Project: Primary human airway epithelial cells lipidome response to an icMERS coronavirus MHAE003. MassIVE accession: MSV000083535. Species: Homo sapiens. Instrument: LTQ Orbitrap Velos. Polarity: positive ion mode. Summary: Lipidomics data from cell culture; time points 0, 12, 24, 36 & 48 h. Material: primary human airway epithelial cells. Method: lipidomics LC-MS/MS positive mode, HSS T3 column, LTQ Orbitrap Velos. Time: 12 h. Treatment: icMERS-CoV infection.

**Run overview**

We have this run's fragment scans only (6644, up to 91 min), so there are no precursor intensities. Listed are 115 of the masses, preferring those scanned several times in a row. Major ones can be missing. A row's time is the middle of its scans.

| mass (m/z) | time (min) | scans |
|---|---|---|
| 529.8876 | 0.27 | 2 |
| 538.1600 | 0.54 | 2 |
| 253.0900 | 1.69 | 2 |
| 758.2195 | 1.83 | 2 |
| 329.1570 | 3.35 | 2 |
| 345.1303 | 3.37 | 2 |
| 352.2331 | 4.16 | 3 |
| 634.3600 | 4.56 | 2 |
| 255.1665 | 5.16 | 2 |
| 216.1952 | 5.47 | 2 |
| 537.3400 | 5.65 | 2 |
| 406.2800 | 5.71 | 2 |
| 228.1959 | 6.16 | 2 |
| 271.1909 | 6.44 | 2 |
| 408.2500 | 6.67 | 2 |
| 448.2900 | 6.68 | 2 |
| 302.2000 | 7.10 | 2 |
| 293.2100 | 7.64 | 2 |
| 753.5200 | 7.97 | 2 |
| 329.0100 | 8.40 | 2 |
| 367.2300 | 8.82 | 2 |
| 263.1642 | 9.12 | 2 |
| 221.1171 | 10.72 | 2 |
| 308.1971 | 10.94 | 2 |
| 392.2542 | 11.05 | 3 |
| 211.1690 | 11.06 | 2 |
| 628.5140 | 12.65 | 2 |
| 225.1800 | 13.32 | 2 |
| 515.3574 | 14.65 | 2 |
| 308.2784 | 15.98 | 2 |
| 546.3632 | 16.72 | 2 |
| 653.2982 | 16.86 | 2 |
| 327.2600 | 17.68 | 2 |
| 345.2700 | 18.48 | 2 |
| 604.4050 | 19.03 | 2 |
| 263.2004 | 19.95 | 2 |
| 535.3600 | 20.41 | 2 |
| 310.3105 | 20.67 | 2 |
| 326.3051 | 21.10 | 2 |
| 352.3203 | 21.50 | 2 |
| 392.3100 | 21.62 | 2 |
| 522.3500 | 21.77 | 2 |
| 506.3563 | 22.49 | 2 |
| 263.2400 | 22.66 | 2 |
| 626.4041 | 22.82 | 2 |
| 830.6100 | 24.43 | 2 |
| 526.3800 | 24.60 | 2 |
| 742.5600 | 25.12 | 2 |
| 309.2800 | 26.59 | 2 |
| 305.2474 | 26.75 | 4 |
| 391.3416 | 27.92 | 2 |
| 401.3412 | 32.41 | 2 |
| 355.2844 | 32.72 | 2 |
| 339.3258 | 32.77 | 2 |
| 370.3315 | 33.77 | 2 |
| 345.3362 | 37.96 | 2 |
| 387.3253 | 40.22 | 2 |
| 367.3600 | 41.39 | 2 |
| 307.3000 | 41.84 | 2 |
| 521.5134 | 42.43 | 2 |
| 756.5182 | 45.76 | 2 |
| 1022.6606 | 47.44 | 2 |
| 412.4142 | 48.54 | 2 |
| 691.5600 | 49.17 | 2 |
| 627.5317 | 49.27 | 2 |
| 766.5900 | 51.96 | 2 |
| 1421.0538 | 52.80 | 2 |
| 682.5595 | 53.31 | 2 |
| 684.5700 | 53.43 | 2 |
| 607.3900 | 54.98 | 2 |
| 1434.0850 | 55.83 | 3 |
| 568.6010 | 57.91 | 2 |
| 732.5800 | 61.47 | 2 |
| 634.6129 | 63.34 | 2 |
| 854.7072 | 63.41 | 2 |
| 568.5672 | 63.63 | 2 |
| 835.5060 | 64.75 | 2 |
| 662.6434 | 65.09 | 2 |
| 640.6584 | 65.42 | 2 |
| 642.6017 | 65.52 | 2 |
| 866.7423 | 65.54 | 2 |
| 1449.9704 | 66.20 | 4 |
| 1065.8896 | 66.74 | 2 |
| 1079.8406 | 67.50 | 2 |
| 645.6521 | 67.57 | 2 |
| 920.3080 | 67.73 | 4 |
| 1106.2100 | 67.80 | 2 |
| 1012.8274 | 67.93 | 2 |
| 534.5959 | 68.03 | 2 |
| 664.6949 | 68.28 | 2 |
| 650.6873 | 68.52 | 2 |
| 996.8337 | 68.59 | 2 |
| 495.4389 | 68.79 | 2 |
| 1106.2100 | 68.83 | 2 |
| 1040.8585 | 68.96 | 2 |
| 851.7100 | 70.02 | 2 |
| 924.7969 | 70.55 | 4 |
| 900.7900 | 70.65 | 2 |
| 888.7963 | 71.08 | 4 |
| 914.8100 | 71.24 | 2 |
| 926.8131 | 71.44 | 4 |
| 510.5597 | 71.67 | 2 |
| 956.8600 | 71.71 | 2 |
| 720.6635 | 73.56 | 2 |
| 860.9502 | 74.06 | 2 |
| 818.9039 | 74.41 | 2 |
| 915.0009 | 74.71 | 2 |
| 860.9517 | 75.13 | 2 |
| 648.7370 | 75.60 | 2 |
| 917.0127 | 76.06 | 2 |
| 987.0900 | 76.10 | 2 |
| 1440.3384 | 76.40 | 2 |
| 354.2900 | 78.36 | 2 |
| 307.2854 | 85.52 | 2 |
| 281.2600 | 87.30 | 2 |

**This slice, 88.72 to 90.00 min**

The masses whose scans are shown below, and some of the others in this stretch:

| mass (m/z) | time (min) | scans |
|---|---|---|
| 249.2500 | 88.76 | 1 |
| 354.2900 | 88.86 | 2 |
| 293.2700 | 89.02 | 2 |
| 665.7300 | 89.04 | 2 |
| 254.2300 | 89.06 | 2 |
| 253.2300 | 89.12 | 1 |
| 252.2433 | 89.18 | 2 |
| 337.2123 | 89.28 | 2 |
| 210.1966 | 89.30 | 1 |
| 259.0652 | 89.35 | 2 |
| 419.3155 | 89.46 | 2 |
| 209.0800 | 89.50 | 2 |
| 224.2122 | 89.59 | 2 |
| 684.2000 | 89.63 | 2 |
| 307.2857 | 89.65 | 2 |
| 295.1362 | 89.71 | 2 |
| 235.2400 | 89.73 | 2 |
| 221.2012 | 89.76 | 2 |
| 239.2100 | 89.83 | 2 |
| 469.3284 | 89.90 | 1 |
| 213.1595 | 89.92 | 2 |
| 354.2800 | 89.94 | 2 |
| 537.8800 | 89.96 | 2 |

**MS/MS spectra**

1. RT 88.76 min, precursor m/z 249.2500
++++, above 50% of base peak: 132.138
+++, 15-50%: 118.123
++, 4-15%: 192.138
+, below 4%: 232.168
Not annotated.

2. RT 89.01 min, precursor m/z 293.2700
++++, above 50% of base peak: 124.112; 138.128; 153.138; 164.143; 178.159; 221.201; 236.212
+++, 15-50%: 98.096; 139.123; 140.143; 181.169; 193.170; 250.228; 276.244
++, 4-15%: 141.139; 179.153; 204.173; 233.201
C17H33N4+; most likely C17H32N4 as [M+H]+. No structure assigned.
Peak assignments: m/z 276.244 C17H30N3+ (loss of NH3); m/z 250.228 C15H28N3+ (loss of C2H5N); m/z 236.212 C14H26N3+ (loss of C3H7N); m/z 233.201 C15H25N2+ (loss of C2H8N2); m/z 221.201 C14H25N2+ (loss of C3H8N2); m/z 193.170 C12H21N2+; m/z 181.169 C11H21N2+; m/z 178.159 C12H20N+; m/z 164.143 C11H18N+; m/z 153.138 C9H17N2+; m/z 141.139 C8H17N2+; m/z 140.143 C9H18N+; m/z 139.123 C8H15N2+; m/z 138.128 C9H16N+; m/z 124.112 C8H14N+; m/z 98.096 C6H12N+

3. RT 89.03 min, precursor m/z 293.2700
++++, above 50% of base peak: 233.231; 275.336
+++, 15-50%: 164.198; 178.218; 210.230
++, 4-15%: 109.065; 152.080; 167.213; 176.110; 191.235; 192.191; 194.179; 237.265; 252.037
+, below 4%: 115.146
The ion is C17H33N4+. A better scan would help confirm this. Some main peaks are unassigned, so the spectrum may be mixed.

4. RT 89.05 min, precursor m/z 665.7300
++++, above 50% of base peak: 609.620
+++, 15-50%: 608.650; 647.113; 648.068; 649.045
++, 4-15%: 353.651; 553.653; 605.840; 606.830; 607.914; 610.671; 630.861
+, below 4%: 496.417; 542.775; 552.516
Reads as inorganic or metal-containing ion.

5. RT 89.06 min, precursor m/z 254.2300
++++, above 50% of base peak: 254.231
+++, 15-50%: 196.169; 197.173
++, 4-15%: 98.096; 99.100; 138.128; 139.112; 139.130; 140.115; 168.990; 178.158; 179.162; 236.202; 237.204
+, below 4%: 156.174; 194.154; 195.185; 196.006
Ion formula probably C15H29N2O+. What was isolated is the M+1 isotope of that ion.

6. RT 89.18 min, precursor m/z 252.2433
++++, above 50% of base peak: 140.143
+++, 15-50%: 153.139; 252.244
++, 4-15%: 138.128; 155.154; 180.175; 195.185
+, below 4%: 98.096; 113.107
C15H30N3+; most likely C15H29N3 as [M+H]+. No structure assigned.
Peak assignments: m/z 252.244 C15H30N3+ (precursor); m/z 195.185 C12H23N2+ (loss of C3H7N); m/z 180.175 C12H22N+ (loss of C3H8N2); m/z 155.154 C9H19N2+ (loss of C6H11N); m/z 153.139 C9H17N2+ (loss of C6H13N); m/z 140.143 C9H18N+; m/z 138.128 C9H16N+

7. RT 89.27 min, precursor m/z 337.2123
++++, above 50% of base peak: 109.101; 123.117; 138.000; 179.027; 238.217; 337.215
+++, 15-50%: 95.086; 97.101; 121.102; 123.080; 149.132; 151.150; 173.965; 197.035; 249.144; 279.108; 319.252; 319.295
By mass alone: 149.132 C11H17+, 123.117 C9H15+, 121.102 C9H13+, 109.101 C8H13+, 97.101 C7H13+, 95.086 C7H11+.

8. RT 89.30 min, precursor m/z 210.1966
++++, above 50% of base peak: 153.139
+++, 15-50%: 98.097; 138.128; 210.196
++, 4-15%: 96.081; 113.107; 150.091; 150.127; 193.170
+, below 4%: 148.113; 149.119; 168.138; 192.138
C12H24N3+; most likely C12H23N3 as [M+H]+. No structure assigned.
Peak assignments: m/z 210.196 C12H24N3+ (precursor); m/z 193.170 C12H21N2+ (loss of NH3); m/z 153.139 C9H17N2+ (loss of C3H7N); m/z 150.127 C10H16N+ (loss of C2H8N2); m/z 138.128 C9H16N+ (loss of C3H8N2); m/z 113.107 C6H13N2+ (loss of C6H11N); m/z 98.097 C6H12N+; m/z 96.081 C6H10N+

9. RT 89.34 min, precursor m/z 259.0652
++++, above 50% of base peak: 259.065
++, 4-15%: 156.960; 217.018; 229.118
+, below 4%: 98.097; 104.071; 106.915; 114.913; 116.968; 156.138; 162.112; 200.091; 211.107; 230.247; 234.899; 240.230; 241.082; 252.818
No confident match or formula.

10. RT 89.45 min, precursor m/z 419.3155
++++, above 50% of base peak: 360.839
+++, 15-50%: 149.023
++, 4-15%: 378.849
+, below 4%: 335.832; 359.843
C26H43O4+; most likely C26H42O4 as [M+H]+. No structure assigned. Some main peaks are unassigned, so the spectrum may be mixed.

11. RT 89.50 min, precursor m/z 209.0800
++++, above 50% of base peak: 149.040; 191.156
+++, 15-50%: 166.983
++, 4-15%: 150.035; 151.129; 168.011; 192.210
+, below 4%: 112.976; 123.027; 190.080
Ion formula probably C11H13O4+. A better scan would help confirm this. Some main peaks are unassigned, so the spectrum may be mixed.

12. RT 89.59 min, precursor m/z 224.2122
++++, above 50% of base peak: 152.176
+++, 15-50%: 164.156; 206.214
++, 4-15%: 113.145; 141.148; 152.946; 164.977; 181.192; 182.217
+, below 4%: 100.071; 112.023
The ion is C13H26N3+. A better scan would help confirm this. Some main peaks are unassigned, so the spectrum may be mixed.

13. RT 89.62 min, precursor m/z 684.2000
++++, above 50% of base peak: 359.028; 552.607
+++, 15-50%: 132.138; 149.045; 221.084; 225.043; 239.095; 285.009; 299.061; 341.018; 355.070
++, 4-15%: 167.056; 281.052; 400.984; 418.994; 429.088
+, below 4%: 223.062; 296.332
Reads as siloxane background ion.

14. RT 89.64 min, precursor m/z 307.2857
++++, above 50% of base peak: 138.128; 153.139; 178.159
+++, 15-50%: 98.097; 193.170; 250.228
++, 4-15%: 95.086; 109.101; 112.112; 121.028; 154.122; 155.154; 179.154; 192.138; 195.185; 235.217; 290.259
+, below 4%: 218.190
C18H35N4+; most likely C18H34N4 as [M+H]+. No structure assigned.
Possible structures for C18H34N4 [M+H]+ (probability): CC1(C)CC(=NN=C2CC(C)(C)NC(C)(C)C2)CC(C)(C)N1 (0.22); CCC1CC(=NN=C2CC(C)(C)NC(C)(C)C2)CC(C)(C)N1 (0.09); something else (0.69)
Peak assignments: m/z 290.259 C18H32N3+ (loss of NH3); m/z 250.228 C15H28N3+ (loss of C3H7N); m/z 235.217 C15H27N2+ (loss of C3H8N2); m/z 195.185 C12H23N2+; m/z 193.170 C12H21N2+; m/z 179.154 C11H19N2+; m/z 178.159 C12H20N+; m/z 155.154 C9H19N2+; m/z 153.139 C9H17N2+; m/z 138.128 C9H16N+; m/z 112.112 C7H14N+; m/z 109.101 C8H13+; m/z 98.097 C6H12N+; m/z 95.086 C7H11+

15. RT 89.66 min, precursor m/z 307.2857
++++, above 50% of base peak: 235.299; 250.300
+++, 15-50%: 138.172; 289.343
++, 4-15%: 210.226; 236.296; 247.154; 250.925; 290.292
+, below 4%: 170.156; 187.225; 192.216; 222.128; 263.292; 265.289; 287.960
The ion is C18H35N4+. A better scan would help confirm this. Some main peaks are unassigned, so the spectrum may be mixed.

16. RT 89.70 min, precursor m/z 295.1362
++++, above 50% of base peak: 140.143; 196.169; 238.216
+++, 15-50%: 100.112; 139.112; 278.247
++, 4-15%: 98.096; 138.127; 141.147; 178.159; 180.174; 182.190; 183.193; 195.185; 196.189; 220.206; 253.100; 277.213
By mass alone: 100.112 C6H14N+, 98.096 C6H12N+.

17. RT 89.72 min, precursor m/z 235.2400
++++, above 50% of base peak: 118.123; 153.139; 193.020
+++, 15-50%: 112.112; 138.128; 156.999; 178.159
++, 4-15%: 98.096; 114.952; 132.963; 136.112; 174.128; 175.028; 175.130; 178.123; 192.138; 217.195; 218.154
Possibly a dimer of the ion at 118.123. By mass alone: 118.123 C6H16NO+.

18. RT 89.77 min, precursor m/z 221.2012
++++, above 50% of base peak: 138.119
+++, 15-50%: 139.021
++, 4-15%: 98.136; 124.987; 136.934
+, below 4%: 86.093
Ion formula probably C14H25N2+. This ion alone may not settle the call. Some main peaks are unassigned, so the spectrum may be mixed.

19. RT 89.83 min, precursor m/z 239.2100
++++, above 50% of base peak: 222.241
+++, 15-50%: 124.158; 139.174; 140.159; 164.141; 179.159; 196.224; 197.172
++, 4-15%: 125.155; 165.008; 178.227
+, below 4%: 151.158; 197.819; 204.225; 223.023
The ion is C14H27N2O+. A better scan would help confirm this. Some main peaks are unassigned, so the spectrum may be mixed.

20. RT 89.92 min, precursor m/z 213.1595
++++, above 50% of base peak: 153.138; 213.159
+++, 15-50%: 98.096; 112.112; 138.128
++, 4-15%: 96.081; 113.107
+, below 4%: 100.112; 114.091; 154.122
C11H21N2O2+; most likely C11H20N2O2 as [M+H]+. No structure assigned.
Peak assignments: m/z 213.159 C11H21N2O2+ (precursor); m/z 153.138 C9H17N2+ (loss of C2H4O2); m/z 138.128 C9H16N+ (loss of C2H5NO2); m/z 113.107 C6H13N2+; m/z 112.112 C7H14N+; m/z 98.096 C6H12N+; m/z 96.081 C6H10N+

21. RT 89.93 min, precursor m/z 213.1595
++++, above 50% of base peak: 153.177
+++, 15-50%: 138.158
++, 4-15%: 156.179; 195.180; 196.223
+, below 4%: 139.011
The ion is C11H21N2O2+. A better scan would help confirm this. Some main peaks are unassigned, so the spectrum may be mixed.

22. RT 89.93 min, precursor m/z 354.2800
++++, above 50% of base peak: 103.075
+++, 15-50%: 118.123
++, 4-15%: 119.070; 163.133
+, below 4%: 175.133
By mass alone: 163.133 C8H19O3+, 118.123 C6H16NO+.

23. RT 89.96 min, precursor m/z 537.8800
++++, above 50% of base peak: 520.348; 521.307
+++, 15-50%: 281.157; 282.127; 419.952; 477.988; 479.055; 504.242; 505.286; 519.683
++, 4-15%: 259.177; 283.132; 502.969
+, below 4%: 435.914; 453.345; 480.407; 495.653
Reads as inorganic or metal-containing ion. A better scan would help confirm this.

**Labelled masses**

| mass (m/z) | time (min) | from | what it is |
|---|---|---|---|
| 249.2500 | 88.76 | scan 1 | not assigned |
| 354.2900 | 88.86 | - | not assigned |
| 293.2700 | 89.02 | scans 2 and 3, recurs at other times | probably C17H32N4 [M+H]+ (perhaps background, or a peak's tail) |
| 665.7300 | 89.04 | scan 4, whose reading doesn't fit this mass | not assigned |
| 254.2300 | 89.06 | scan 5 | perhaps an isotope peak of C15H29N2O+ |
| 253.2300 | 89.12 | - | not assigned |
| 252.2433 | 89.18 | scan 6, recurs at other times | probably C15H29N3 [M+H]+ (perhaps background, or a peak's tail) |
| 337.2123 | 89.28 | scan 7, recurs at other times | not assigned (perhaps background, or a peak's tail) |
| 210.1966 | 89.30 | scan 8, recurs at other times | probably C12H23N3 [M+H]+ (perhaps background, or a peak's tail) |
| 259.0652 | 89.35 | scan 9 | not assigned |
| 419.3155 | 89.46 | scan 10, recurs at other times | probably C26H42O4 [M+H]+ (the spectrum may be mixed) (perhaps background, or a peak's tail) |
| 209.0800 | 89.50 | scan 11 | tentatively C11H13O4+ (the spectrum may be mixed) |
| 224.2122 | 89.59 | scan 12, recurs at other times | probably C13H26N3+ (the spectrum may be mixed) (perhaps background, or a peak's tail) |
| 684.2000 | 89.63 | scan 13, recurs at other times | probably a siloxane background ion (perhaps background, or a peak's tail) |
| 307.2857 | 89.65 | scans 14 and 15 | probably C18H34N4 [M+H]+ |
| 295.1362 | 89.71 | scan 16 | not assigned |
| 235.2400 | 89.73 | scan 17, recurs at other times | not assigned (perhaps background, or a peak's tail) |
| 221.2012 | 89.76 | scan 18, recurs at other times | tentatively C14H25N2+ (the spectrum may be mixed) (perhaps background, or a peak's tail) |
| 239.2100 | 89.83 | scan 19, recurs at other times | probably C14H27N2O+ (the spectrum may be mixed) (perhaps background, or a peak's tail) |
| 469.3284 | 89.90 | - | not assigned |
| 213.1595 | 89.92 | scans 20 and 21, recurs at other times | probably C11H20N2O2 [M+H]+ (perhaps background, or a peak's tail) |
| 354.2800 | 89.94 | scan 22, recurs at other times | not assigned (perhaps background, or a peak's tail) |
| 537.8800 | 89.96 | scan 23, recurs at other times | probably an inorganic or metal-containing ion (perhaps background, or a peak's tail) |